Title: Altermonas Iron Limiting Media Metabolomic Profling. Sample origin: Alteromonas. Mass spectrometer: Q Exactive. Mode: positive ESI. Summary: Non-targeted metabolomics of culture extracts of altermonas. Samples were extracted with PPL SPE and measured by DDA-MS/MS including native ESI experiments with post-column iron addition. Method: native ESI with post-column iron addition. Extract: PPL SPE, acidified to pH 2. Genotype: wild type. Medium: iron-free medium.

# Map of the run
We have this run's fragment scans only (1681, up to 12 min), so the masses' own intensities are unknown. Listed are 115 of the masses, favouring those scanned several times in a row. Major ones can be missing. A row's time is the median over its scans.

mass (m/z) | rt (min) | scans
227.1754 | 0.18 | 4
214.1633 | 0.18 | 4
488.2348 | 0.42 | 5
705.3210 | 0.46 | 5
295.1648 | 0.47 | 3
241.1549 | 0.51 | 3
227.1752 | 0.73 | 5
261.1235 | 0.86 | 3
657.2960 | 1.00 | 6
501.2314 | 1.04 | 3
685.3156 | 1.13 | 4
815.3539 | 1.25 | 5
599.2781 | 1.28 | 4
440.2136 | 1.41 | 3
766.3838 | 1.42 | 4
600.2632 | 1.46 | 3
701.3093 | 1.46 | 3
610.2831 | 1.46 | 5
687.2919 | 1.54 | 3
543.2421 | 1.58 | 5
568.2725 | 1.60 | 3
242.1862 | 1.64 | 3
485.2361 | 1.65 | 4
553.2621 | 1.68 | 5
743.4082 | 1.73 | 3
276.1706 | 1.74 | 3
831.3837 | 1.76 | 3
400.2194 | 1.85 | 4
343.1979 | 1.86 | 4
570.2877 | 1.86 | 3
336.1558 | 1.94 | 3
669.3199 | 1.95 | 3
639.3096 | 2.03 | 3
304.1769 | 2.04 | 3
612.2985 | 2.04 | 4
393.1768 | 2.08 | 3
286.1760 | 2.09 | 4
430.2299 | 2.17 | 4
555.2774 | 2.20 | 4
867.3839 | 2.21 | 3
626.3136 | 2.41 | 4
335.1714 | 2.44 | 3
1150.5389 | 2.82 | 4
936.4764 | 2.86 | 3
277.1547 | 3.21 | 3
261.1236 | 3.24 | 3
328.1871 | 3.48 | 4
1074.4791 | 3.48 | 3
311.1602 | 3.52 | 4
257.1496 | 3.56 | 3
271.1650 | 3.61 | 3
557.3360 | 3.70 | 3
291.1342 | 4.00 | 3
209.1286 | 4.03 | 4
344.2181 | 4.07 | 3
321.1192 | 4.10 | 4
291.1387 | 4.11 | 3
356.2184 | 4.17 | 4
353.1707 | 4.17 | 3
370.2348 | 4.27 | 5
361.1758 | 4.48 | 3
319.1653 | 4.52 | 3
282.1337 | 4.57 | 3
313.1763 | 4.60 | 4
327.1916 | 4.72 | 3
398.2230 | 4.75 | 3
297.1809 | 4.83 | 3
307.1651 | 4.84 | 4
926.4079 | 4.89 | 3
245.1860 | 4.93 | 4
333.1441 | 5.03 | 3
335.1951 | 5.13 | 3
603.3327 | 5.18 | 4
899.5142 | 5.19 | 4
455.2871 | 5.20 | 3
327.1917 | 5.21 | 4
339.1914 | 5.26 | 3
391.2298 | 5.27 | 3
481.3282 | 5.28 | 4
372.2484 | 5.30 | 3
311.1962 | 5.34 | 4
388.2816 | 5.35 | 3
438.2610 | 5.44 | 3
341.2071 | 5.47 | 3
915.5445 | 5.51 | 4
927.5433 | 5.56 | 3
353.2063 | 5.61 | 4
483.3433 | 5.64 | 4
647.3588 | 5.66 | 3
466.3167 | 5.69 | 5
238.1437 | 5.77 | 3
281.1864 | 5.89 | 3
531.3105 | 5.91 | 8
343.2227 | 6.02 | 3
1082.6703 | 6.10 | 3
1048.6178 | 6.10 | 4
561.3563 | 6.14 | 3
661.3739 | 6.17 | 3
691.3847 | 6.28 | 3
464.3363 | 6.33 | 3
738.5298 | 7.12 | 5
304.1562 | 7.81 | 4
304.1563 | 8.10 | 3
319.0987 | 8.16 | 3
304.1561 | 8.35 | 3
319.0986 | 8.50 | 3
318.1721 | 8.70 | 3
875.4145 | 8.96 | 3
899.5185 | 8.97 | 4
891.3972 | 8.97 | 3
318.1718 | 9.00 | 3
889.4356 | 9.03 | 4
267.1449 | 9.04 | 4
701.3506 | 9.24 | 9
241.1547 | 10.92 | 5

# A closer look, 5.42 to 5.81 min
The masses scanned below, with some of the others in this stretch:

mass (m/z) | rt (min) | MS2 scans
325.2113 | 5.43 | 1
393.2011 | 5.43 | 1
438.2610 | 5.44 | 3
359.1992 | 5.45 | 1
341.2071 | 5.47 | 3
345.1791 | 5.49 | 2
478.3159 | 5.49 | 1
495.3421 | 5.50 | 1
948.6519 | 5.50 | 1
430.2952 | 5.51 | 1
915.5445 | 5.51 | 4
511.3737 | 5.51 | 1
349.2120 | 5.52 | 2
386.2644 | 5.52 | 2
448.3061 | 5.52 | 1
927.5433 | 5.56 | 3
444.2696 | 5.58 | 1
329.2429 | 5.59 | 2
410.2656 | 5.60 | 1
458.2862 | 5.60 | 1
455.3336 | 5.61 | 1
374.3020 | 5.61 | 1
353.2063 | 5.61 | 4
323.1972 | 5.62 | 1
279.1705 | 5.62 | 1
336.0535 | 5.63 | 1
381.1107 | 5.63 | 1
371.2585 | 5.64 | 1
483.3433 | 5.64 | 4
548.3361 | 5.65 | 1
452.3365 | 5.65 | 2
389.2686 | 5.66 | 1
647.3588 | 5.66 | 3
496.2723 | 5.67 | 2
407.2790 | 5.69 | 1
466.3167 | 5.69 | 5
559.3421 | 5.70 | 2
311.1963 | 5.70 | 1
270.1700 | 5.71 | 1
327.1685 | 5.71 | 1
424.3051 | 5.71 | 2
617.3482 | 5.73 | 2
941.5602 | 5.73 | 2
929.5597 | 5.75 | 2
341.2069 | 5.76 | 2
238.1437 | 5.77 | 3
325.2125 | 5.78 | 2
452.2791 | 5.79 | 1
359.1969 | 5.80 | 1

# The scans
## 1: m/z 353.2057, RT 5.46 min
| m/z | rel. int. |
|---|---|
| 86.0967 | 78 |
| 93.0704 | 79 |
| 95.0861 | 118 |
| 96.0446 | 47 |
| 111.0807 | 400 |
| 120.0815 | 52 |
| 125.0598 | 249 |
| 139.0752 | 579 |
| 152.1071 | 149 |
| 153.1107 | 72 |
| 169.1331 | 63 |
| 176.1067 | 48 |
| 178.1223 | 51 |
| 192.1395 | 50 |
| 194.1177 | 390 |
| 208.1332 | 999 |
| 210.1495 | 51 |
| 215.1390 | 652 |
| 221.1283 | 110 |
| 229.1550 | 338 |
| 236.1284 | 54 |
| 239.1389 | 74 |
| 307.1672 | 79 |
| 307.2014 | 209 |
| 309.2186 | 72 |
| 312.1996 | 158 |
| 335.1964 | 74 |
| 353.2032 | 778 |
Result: Losses from the precursor: CH2O2 to 307.2014. Formula candidates: C18H29N2O5+, score 0.82. Top candidate: [M+H]+ of C18H28N2O5. Assuming C18H29N2O5+: fragments: 335.1964 C18H27N2O4+, 309.2186 C17H29N2O3+, 307.2014 C17H27N2O3+, 239.1389 C12H19N2O3+, 236.1284 C13H18NO3+, 229.1550 C11H21N2O3+, 221.1283 C12H17N2O2+, 215.1390 C10H19N2O3+, 210.1495 C12H20NO2+, 208.1332 C12H18NO2+, 194.1177 C11H16NO2+, 178.1223 C11H16NO+, 176.1067 C11H14NO+, 169.1331 C9H17N2O+, 152.1071 C9H14NO+, 139.0752 C8H11O2+, 125.0598 C7H9O2+, 120.0815 C8H10N+, 111.0807 C7H11O+, 96.0446 C5H6NO+, 95.0861 C7H11+, 93.0704 C7H9+, 86.0967 C5H12N+. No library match.

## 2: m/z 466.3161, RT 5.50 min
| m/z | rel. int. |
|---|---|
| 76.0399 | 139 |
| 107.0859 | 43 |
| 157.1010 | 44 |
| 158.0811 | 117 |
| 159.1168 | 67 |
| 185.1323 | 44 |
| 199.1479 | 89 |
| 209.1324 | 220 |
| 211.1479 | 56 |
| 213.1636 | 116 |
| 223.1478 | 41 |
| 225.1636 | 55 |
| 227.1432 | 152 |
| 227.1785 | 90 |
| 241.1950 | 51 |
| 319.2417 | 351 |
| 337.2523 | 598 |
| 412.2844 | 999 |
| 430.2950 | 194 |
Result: Neutral formula C26H43NO6 ([M+H]+); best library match glycocholic acid, SMILES CC(CCC(=O)NCC(=O)O)C1CCC2C3C(O)CC4CC(O)CCC4(C)C3CC(O)C12C. No standard was run, so an isomer is possible. (Steroids and steroid derivatives).
Annotated peaks:
430.2950 = C26H40NO4+ (loss of 2 H2O)
412.2844 = C26H38NO3+ (loss of 3 H2O)
337.2523 = C24H33O+
319.2417 = C24H31+
241.1950 = C18H25+
227.1785 = C17H23+
227.1432 = C16H19O+
225.1636 = C17H21+
223.1478 = C17H19+
213.1636 = C16H21+
211.1479 = C16H19+
209.1324 = C16H17+
199.1479 = C15H19+
185.1323 = C14H17+
159.1168 = C12H15+
158.0811 = C7H12NO3+ (*C(C)CCC(=O)NCC(=O)O)
157.1010 = C12H13+
107.0859 = C8H11+
76.0399 = C2H6NO2+

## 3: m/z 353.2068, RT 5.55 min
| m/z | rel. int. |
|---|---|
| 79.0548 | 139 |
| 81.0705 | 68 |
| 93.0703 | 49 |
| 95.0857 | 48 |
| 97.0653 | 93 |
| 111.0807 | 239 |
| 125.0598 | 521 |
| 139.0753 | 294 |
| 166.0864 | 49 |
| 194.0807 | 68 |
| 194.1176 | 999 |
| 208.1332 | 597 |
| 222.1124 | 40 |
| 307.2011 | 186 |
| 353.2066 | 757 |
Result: The ion is C18H29N2O5+. Estimated probability 0.99. Class: Carboxylic acids and derivatives.
Annotated peaks:
353.2066 = precursor
307.2011 = C17H27N2O3+ (loss of CH2O2)
222.1124 = C12H16NO3+
208.1332 = C12H18NO2+
194.1176 = C11H16NO2+
194.0807 = C10H12NO3+
166.0864 = C9H12NO2+
139.0753 = C8H11O2+
125.0598 = C7H9O2+
111.0807 = C7H11O+
97.0653 = C6H9O+
95.0857 = C7H11+
93.0703 = C7H9+
81.0705 = C6H9+
79.0548 = C6H7+

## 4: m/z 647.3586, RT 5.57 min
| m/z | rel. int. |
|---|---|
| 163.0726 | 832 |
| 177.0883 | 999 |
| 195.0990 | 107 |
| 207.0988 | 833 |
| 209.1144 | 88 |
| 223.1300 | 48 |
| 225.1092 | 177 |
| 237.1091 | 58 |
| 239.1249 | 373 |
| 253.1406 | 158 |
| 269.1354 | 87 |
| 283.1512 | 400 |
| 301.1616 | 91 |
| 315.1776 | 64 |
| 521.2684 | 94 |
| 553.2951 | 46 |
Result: Ion formula probably C24H47N12O9+. Estimated probability 0.54.
Chance of each structure for C24H46N12O9 [M+H]+:
COCN(COC)c1nc(NCOCNc2nc(N(COC)COC)nc(N(COC)COC)n2)nc(N(COC)COC)n1 (0.33)
something else (0.67)
Annotated peaks:
553.2951 = C21H37N12O6+
521.2684 = C19H37N8O9+
207.0988 = C8H11N6O+
195.0990 = C7H11N6O+
177.0883 = C7H9N6+
163.0726 = C6H7N6+

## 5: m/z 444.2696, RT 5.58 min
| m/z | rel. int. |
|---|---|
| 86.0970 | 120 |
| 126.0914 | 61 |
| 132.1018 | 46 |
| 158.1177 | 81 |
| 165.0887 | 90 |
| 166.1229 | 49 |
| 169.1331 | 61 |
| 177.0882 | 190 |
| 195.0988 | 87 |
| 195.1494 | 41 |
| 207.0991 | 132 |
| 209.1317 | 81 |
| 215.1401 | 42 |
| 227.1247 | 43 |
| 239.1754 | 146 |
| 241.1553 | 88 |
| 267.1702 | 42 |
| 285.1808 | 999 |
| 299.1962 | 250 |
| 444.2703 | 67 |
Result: Ion C21H38N3O7+, likely [M+H]+ of C21H37N3O7; structure open. Estimated probability 0.82. Class: Carboxylic acids and derivatives.
Annotated peaks:
444.2703 = precursor
299.1962 = C15H27N2O4+
285.1808 = C14H25N2O4+
267.1702 = C14H23N2O3+
241.1553 = C12H21N2O3+
239.1754 = C13H23N2O2+
227.1247 = C7H19N2O6+
215.1401 = C10H19N2O3+
209.1317 = C16H17+
207.0991 = C10H13N3O2+•
195.1494 = C11H19N2O+
169.1331 = C9H17N2O+
166.1229 = C10H16NO+
158.1177 = C8H16NO2+
132.1018 = C6H14NO2+
126.0914 = C7H12NO+
86.0970 = C5H12N+

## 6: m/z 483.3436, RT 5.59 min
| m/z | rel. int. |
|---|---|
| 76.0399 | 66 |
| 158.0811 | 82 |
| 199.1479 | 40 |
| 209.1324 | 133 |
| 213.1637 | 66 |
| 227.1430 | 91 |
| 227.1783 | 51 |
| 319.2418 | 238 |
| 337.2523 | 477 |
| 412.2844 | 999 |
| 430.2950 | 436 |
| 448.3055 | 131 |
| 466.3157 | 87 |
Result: Appears at about the same time as scan 2, and together they fit one molecule, C26H43NO6, as [M+H]+ there and [M+NH4]+ here. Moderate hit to glycocholic acid, O=C(O)CNC(=O)CCC(C)C1CCC2C3C(O)CC4CC(O)CCC4(C)C3CC(O)C12C; C26H43NO6 as [M+NH4]+. The formula is firmer than the structure. Class: Lipids and lipid-like molecules > Steroids and steroid derivatives.
Annotated peaks:
430.2950 = C26H40NO4+ (loss of 2 H2O + NH3)
412.2844 = C26H38NO3+
337.2523 = C24H33O+
319.2418 = C24H31+
227.1783 = C17H23+
227.1430 = C16H19O+
213.1637 = C16H21+
209.1324 = C16H17+
199.1479 = C15H19+
158.0811 = C7H12NO3+
76.0399 = C2H6NO2+

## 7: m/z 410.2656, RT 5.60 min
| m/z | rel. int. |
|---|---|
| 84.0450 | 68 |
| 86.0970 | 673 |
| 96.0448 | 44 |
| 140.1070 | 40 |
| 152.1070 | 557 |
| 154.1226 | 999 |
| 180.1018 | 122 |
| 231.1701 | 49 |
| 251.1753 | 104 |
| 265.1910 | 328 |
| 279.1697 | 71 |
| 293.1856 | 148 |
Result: Ion formula probably C21H36N3O5+. This ion alone may not settle the call. Estimated probability 0.53.
Annotated peaks:
293.1856 = C16H25N2O3+
279.1697 = C15H23N2O3+
265.1910 = C15H25N2O2+
251.1753 = C14H23N2O2+
231.1701 = C11H23N2O3+
180.1018 = C10H14NO2+
154.1226 = C9H16NO+
152.1070 = C9H14NO+
140.1070 = C8H14NO+
96.0448 = C5H6NO+
86.0970 = C5H12N+
84.0450 = C4H6NO+

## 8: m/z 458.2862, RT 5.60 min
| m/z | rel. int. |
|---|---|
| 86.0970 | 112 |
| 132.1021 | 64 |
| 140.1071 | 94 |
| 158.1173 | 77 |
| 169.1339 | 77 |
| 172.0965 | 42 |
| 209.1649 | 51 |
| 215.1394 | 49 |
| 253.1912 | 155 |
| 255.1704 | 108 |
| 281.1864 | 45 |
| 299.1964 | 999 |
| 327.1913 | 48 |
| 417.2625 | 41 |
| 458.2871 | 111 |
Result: Ion C22H40N3O7+, likely [M+H]+ of C22H39N3O7; structure open. Estimated probability 0.80. Class: Carboxylic acids and derivatives.
Annotated peaks:
458.2871 = precursor
327.1913 = C16H27N2O5+
299.1964 = C15H27N2O4+
281.1864 = C15H25N2O3+
255.1704 = C13H23N2O3+
253.1912 = C14H25N2O2+
215.1394 = C10H19N2O3+
209.1649 = C12H21N2O+
172.0965 = C8H14NO3+
169.1339 = C9H17N2O+
158.1173 = C8H16NO2+
140.1071 = C8H14NO+
132.1021 = C6H14NO2+
86.0970 = C5H12N+

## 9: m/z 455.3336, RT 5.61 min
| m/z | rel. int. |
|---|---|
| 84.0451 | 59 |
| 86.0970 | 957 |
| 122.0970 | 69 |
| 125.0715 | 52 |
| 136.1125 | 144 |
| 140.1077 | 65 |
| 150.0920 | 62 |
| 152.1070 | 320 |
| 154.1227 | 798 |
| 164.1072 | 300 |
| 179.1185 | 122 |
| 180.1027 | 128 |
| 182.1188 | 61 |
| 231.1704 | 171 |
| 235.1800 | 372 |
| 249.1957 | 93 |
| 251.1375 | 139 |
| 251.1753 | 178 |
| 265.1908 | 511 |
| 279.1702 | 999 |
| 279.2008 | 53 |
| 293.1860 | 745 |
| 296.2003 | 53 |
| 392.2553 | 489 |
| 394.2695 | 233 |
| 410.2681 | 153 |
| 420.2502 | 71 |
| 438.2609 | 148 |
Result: By mass alone: 164.1072 C10H14NO+, 150.0920 C9H12NO+, 140.1077 C8H14NO+, 136.1125 C9H14N+, 125.0715 C6H9N2O+, 122.0970 C8H12N+, 86.0970 C5H12N+, 84.0451 C4H6NO+. No confident formula. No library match.

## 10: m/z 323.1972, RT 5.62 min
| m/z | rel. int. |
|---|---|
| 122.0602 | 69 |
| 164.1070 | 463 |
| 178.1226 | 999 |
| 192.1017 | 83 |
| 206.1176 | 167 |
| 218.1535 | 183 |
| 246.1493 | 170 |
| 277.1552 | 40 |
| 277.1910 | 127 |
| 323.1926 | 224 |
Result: Ion formula probably C17H27N2O4+. This ion alone may not settle the call. Estimated probability 0.67.
Annotated peaks:
277.1910 = C16H25N2O2+ (loss of CH2O2)
277.1552 = C15H21N2O3+ (loss of C2H6O)
246.1493 = C15H20NO2+ (loss of C2H7NO2)
218.1535 = C14H20NO+
206.1176 = C12H16NO2+
192.1017 = C11H14NO2+
178.1226 = C11H16NO+
164.1070 = C10H14NO+
122.0602 = C7H8NO+

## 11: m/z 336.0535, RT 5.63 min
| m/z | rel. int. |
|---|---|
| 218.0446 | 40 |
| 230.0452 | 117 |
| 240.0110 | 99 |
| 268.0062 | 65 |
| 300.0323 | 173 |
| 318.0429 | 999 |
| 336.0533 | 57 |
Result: Ion C15H14NO6S+, likely [M+H]+ of C15H13NO6S; structure open. Estimated probability 0.94. Class: Carboxylic acids and derivatives.
Annotated peaks:
336.0533 = precursor
318.0429 = C15H12NO5S+ (loss of H2O)
300.0323 = C15H10NO4S+ (loss of 2 H2O)
230.0452 = C12H8NO4+
218.0446 = C11H8NO4+

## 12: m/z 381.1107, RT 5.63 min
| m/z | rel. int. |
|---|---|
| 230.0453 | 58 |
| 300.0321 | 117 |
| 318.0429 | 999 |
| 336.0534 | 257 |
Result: Losses from the precursor: C2H7N to 336.0534. Formula candidates: C17H21N2O6S+, score 0.50. Top candidate: [M+H]+ of C17H20N2O6S. Assuming C17H21N2O6S+: assigned product ions: 336.0534 C15H14NO6S+, 318.0429 C15H12NO5S+, 300.0321 C15H10NO4S+, 230.0453 C12H8NO4+. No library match.

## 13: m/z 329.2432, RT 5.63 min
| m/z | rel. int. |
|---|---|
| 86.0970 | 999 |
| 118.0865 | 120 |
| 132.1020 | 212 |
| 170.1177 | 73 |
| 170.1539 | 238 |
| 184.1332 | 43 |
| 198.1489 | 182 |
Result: Ion C17H33N2O4+, likely [M+H]+ of C17H32N2O4; structure open. Estimated probability 0.99. Class: Carboxylic acids and derivatives.
Annotated peaks:
198.1489 = C11H20NO2+
184.1332 = C10H18NO2+
170.1539 = C10H20NO+
170.1177 = C9H16NO2+
132.1020 = C6H14NO2+
118.0865 = C5H12NO2+
86.0970 = C5H12N+

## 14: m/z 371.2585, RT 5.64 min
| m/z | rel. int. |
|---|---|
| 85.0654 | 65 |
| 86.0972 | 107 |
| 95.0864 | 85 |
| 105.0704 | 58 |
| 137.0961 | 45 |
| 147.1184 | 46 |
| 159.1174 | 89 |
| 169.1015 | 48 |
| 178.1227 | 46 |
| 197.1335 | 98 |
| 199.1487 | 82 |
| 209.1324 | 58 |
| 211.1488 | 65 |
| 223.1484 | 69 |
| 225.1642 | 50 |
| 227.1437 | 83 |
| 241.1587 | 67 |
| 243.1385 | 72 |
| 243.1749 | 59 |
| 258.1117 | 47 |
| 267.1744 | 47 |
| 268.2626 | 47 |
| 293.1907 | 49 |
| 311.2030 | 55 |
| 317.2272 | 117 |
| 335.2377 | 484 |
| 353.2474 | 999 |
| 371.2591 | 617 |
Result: Losses from the precursor: H2O to 353.2474, 2 H2O to 335.2377, 3 H2O to 317.2272. By mass alone: 159.1174 C12H15+, 105.0704 C8H9+, 95.0864 C7H11+, 86.0972 C5H12N+, 85.0654 C5H9O+. No confident formula. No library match.

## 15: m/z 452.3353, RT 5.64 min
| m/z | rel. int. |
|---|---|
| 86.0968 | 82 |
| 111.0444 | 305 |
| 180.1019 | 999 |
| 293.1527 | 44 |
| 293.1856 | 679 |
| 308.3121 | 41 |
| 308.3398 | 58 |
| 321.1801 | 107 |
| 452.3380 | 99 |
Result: By mass alone: 111.0444 C6H7O2+, 86.0968 C5H12N+. No confident formula. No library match.

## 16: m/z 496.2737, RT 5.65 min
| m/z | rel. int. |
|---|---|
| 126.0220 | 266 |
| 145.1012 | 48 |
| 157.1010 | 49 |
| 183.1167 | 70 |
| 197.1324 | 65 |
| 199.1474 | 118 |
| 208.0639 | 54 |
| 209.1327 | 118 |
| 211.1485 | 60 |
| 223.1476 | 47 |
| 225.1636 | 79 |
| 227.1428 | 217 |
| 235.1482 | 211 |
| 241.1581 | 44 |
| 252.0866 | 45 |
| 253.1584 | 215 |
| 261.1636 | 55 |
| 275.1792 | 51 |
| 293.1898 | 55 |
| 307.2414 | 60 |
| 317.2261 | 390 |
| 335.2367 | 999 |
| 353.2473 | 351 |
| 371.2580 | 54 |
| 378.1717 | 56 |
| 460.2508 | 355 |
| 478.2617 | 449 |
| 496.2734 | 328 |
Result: The ion is C26H42NO6S+. Estimated probability 1.00. Class: Steroids and steroid derivatives.
Annotated peaks:
496.2734 = precursor
478.2617 = C26H40NO5S+ (loss of H2O)
460.2508 = C26H38NO4S+ (loss of 2 H2O)
378.1717 = C20H28NO4S+
371.2580 = C24H35O3+
353.2473 = C24H33O2+
335.2367 = C24H31O+
317.2261 = C24H29+
307.2414 = C23H31+
261.1636 = C20H21+
253.1584 = C18H21O+
252.0866 = C12H14NO5+
241.1581 = C17H21O+
235.1482 = C18H19+
227.1428 = C16H19O+
225.1636 = C17H21+
223.1476 = C17H19+
211.1485 = C16H19+
209.1327 = C16H17+
208.0639 = C7H14NO4S+
199.1474 = C15H19+
197.1324 = C15H17+
183.1167 = C14H15+
157.1010 = C12H13+
145.1012 = C11H13+
126.0220 = C2H8NO3S+

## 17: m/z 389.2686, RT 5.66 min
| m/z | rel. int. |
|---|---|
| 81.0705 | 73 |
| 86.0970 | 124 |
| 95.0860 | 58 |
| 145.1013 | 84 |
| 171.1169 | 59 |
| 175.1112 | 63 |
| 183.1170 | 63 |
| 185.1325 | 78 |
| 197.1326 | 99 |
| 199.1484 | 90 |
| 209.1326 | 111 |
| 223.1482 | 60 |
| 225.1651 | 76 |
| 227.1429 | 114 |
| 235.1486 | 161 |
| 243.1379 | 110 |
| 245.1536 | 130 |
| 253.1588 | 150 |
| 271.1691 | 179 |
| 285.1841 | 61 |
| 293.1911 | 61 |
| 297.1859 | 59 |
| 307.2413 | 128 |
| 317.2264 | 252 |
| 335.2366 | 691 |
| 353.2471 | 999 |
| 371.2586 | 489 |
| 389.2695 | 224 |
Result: Precursor ion composition C24H37O4+; no structure assigned.
Annotated peaks:
389.2695 = precursor
371.2586 = C24H35O3+ (loss of H2O)
353.2471 = C24H33O2+ (loss of 2 H2O)
335.2366 = C24H31O+ (loss of 3 H2O)
317.2264 = C24H29+
307.2413 = C23H31+
293.1911 = C21H25O+
285.1841 = C19H25O2+
271.1691 = C18H23O2+
245.1536 = C16H21O2+
243.1379 = C16H19O2+
227.1429 = C16H19O+
225.1651 = C17H21+
209.1326 = C16H17+
199.1484 = C15H19+
197.1326 = C15H17+
185.1325 = C14H17+
183.1170 = C14H15+
175.1112 = C12H15O+
171.1169 = C13H15+
145.1013 = C11H13+
95.0860 = C7H11+
81.0705 = C6H9+

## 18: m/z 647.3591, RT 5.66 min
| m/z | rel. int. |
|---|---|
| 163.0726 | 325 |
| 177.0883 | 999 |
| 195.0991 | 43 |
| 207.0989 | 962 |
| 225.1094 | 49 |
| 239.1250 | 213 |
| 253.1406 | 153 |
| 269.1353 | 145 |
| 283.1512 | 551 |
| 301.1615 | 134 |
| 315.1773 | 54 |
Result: Ion formula probably C24H47N12O9+. Estimated probability 0.54.
Chance of each structure for C24H46N12O9 [M+H]+:
COCN(COC)c1nc(NCOCNc2nc(N(COC)COC)nc(N(COC)COC)n2)nc(N(COC)COC)n1 (0.33)
something else (0.67)
Annotated peaks:
207.0989 = C8H11N6O+
195.0991 = C7H11N6O+
177.0883 = C7H9N6+
163.0726 = C6H7N6+

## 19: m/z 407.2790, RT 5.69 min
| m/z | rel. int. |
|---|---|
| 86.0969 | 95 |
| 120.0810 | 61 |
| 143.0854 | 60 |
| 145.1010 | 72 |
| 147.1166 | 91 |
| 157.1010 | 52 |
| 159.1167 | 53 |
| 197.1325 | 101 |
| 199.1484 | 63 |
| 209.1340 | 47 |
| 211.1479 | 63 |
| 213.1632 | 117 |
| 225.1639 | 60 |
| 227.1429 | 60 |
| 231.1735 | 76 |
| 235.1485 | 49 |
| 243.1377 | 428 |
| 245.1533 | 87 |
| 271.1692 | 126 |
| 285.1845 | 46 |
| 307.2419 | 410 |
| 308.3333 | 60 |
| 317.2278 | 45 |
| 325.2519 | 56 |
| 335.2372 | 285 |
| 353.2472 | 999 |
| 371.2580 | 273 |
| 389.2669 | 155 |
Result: C24H38O5, seen as [M+H]+. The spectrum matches 3-alpha-7-beta-12-keto, C(CC(=O)O)C(C)C1CCC2C3C(O)CC4CC(O)CCC4(C)C3CC(=O)C12C (MSI level 2). Class: Steroids and steroid derivatives.
Annotated peaks:
389.2669 = C24H37O4+ (loss of H2O)
371.2580 = C24H35O3+ (loss of 2 H2O)
353.2472 = C24H33O2+ (loss of 3 H2O)
335.2372 = C24H31O+
325.2519 = C23H33O+
317.2278 = C24H29+
307.2419 = C23H31+
245.1533 = C16H21O2+
231.1735 = C16H23O+
213.1632 = C16H21+
211.1479 = C16H19+
199.1484 = C15H19+
197.1325 = C15H17+
159.1167 = C12H15+
157.1010 = C12H13+
147.1166 = C11H15+
145.1010 = C11H13+
143.0854 = C11H11+

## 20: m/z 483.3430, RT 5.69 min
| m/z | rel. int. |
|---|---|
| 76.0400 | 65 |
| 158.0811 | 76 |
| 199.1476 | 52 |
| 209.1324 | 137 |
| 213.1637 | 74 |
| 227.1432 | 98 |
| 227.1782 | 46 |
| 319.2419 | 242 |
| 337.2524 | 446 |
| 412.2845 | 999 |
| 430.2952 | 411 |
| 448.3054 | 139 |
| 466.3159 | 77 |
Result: Comes out with scan 2, and together they fit one molecule, C26H43NO6, as [M+H]+ there and [M+NH4]+ here. Formula C26H43NO6, ion [M+NH4]+. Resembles glycocholic acid (CC(CCC(=O)NCC(=O)O)C1CCC2C3C(O)CC4CC(O)CCC4(C)C3CC(O)C12C) but not peak for peak; possibly an isomer. Belongs to Lipids and lipid-like molecules / Steroids and steroid derivatives.
Annotated peaks:
430.2952 = C26H40NO4+ (loss of 2 H2O + NH3)
412.2845 = C26H38NO3+
337.2524 = C24H33O+
319.2419 = C24H31+
227.1782 = C17H23+
227.1432 = C16H19O+
213.1637 = C16H21+
209.1324 = C16H17+
199.1476 = C15H19+
158.0811 = C7H12NO3+
76.0400 = C2H6NO2+

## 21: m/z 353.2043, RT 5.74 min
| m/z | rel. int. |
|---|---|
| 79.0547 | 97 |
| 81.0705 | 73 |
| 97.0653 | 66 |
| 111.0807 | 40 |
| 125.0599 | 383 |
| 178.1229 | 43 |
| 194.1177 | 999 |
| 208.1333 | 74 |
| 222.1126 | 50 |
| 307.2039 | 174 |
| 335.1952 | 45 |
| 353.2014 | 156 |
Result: The ion is C18H29N2O5+. Estimated probability 0.99. Class: Carboxylic acids and derivatives.
Annotated peaks:
335.1952 = C18H27N2O4+ (loss of H2O)
222.1126 = C12H16NO3+
208.1333 = C12H18NO2+
194.1177 = C11H16NO2+
178.1229 = C11H16NO+
125.0599 = C7H9O2+
111.0807 = C7H11O+
97.0653 = C6H9O+
81.0705 = C6H9+
79.0547 = C6H7+

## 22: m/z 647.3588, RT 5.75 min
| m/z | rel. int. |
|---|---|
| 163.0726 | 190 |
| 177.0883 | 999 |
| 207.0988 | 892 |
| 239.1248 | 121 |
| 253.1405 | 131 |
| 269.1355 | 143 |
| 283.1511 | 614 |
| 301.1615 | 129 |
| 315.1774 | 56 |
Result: Ion formula probably C24H47N12O9+. Estimated probability 0.54.
Chance of each structure for C24H46N12O9 [M+H]+:
COCN(COC)c1nc(NCOCNc2nc(N(COC)COC)nc(N(COC)COC)n2)nc(N(COC)COC)n1 (0.33)
something else (0.67)
Annotated peaks:
207.0988 = C8H11N6O+
177.0883 = C7H9N6+
163.0726 = C6H7N6+

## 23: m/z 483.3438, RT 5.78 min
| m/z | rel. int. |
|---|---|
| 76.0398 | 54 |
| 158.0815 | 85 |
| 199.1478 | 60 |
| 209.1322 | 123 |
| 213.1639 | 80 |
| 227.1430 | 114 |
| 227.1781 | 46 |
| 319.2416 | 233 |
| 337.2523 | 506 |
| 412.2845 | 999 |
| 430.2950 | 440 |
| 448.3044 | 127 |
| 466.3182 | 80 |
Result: This mass peaks at the same time as that of scan 2, and together they fit one molecule, C26H43NO6, as [M+H]+ there and [M+NH4]+ here. [M+NH4]+ of C26H43NO6. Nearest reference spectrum glycocholic acid, CC(CCC(=O)NCC(=O)O)C1CCC2C3C(O)CC4CC(O)CCC4(C)C3CC(O)C12C; the fit is partial, so an isomer is as likely. Compound class: Steroids and steroid derivatives.
Annotated peaks:
430.2950 = C26H40NO4+ (loss of 2 H2O + NH3)
412.2845 = C26H38NO3+
337.2523 = C24H33O+
319.2416 = C24H31+
227.1430 = C16H19O+
213.1639 = C16H21+
209.1322 = C16H17+
199.1478 = C15H19+
158.0815 = C7H12NO3+
76.0398 = C2H6NO2+

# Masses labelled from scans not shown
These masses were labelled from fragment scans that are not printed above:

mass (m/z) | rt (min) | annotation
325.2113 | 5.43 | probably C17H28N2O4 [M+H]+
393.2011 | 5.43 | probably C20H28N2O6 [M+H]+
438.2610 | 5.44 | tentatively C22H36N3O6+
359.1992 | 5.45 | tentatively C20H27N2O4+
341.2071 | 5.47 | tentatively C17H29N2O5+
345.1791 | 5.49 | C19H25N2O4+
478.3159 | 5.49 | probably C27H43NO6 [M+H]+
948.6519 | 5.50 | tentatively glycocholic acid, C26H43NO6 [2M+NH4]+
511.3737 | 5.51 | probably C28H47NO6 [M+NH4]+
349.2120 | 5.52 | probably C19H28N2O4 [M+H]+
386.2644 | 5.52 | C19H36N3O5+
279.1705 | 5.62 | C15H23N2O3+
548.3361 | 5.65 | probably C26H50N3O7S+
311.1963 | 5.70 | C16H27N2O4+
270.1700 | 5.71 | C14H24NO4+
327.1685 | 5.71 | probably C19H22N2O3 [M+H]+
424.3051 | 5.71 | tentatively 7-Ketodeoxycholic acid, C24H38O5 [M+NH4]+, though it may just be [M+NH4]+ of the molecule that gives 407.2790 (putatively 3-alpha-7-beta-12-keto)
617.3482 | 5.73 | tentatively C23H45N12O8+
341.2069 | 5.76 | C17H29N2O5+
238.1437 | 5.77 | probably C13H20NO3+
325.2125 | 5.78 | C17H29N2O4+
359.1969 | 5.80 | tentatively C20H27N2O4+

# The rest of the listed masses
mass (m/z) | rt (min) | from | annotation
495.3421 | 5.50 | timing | probably [M+NH4]+ of the molecule that gives 478.3159 (C27H43NO6)
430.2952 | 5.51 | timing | probably [M+H-2H2O]+ of the molecule that gives 948.6519 (tentatively glycocholic acid)
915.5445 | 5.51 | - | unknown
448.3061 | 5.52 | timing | probably [M+H-H2O]+ of the molecule that gives 948.6519 (tentatively glycocholic acid)
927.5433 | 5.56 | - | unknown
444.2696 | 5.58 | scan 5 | probably C21H37N3O7 [M+H]+
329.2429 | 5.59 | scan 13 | probably C17H32N2O4 [M+H]+
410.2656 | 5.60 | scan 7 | tentatively C21H36N3O5+
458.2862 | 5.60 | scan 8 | probably C22H39N3O7 [M+H]+
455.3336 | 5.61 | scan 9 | unknown
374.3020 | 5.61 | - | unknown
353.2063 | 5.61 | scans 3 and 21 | C18H29N2O5+
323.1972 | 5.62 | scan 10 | tentatively C17H27N2O4+
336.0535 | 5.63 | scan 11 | probably C15H13NO6S [M+H]+
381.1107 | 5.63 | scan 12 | unknown
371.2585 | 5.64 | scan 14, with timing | probably [M+H-2H2O]+ of the molecule that gives 407.2790 (putatively 3-alpha-7-beta-12-keto)
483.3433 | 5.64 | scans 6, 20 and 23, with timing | probably [M+NH4]+ of the molecule that gives 466.3167 (putatively glycocholic acid)
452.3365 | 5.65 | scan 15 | unknown
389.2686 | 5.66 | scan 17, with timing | probably [M+H-H2O]+ of the molecule that gives 407.2790 (putatively 3-alpha-7-beta-12-keto)
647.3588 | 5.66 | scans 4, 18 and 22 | tentatively C24H47N12O9+
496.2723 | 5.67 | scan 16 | C26H42NO6S+
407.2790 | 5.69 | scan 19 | putatively 3-alpha-7-beta-12-keto, C24H38O5 [M+H]+
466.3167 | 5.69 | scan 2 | putatively glycocholic acid, C26H43NO6 [M+H]+
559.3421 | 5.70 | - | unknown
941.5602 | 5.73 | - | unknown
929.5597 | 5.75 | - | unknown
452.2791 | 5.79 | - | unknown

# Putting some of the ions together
- At 5.49 min, 2 masses probably come from one molecule, C27H43NO6: 478.3159 [M+H]+ and 495.3421 [M+NH4]+.
- At 5.50 min, 3 masses probably come from one molecule, tentatively glycocholic acid (C26H43NO6): 948.6519 [2M+NH4]+, 448.3061 [M+H-H2O]+ and 430.2952 [M+H-2H2O]+.
- At 5.69 min, 3 masses probably come from one molecule, putatively 3-alpha-7-beta-12-keto (C24H38O5): 407.2790 [M+H]+, 389.2686 [M+H-H2O]+ and 371.2585 [M+H-2H2O]+.
- At 5.69 min, 2 masses probably come from one molecule, putatively glycocholic acid (C26H43NO6): 466.3167 [M+H]+ and 483.3433 [M+NH4]+.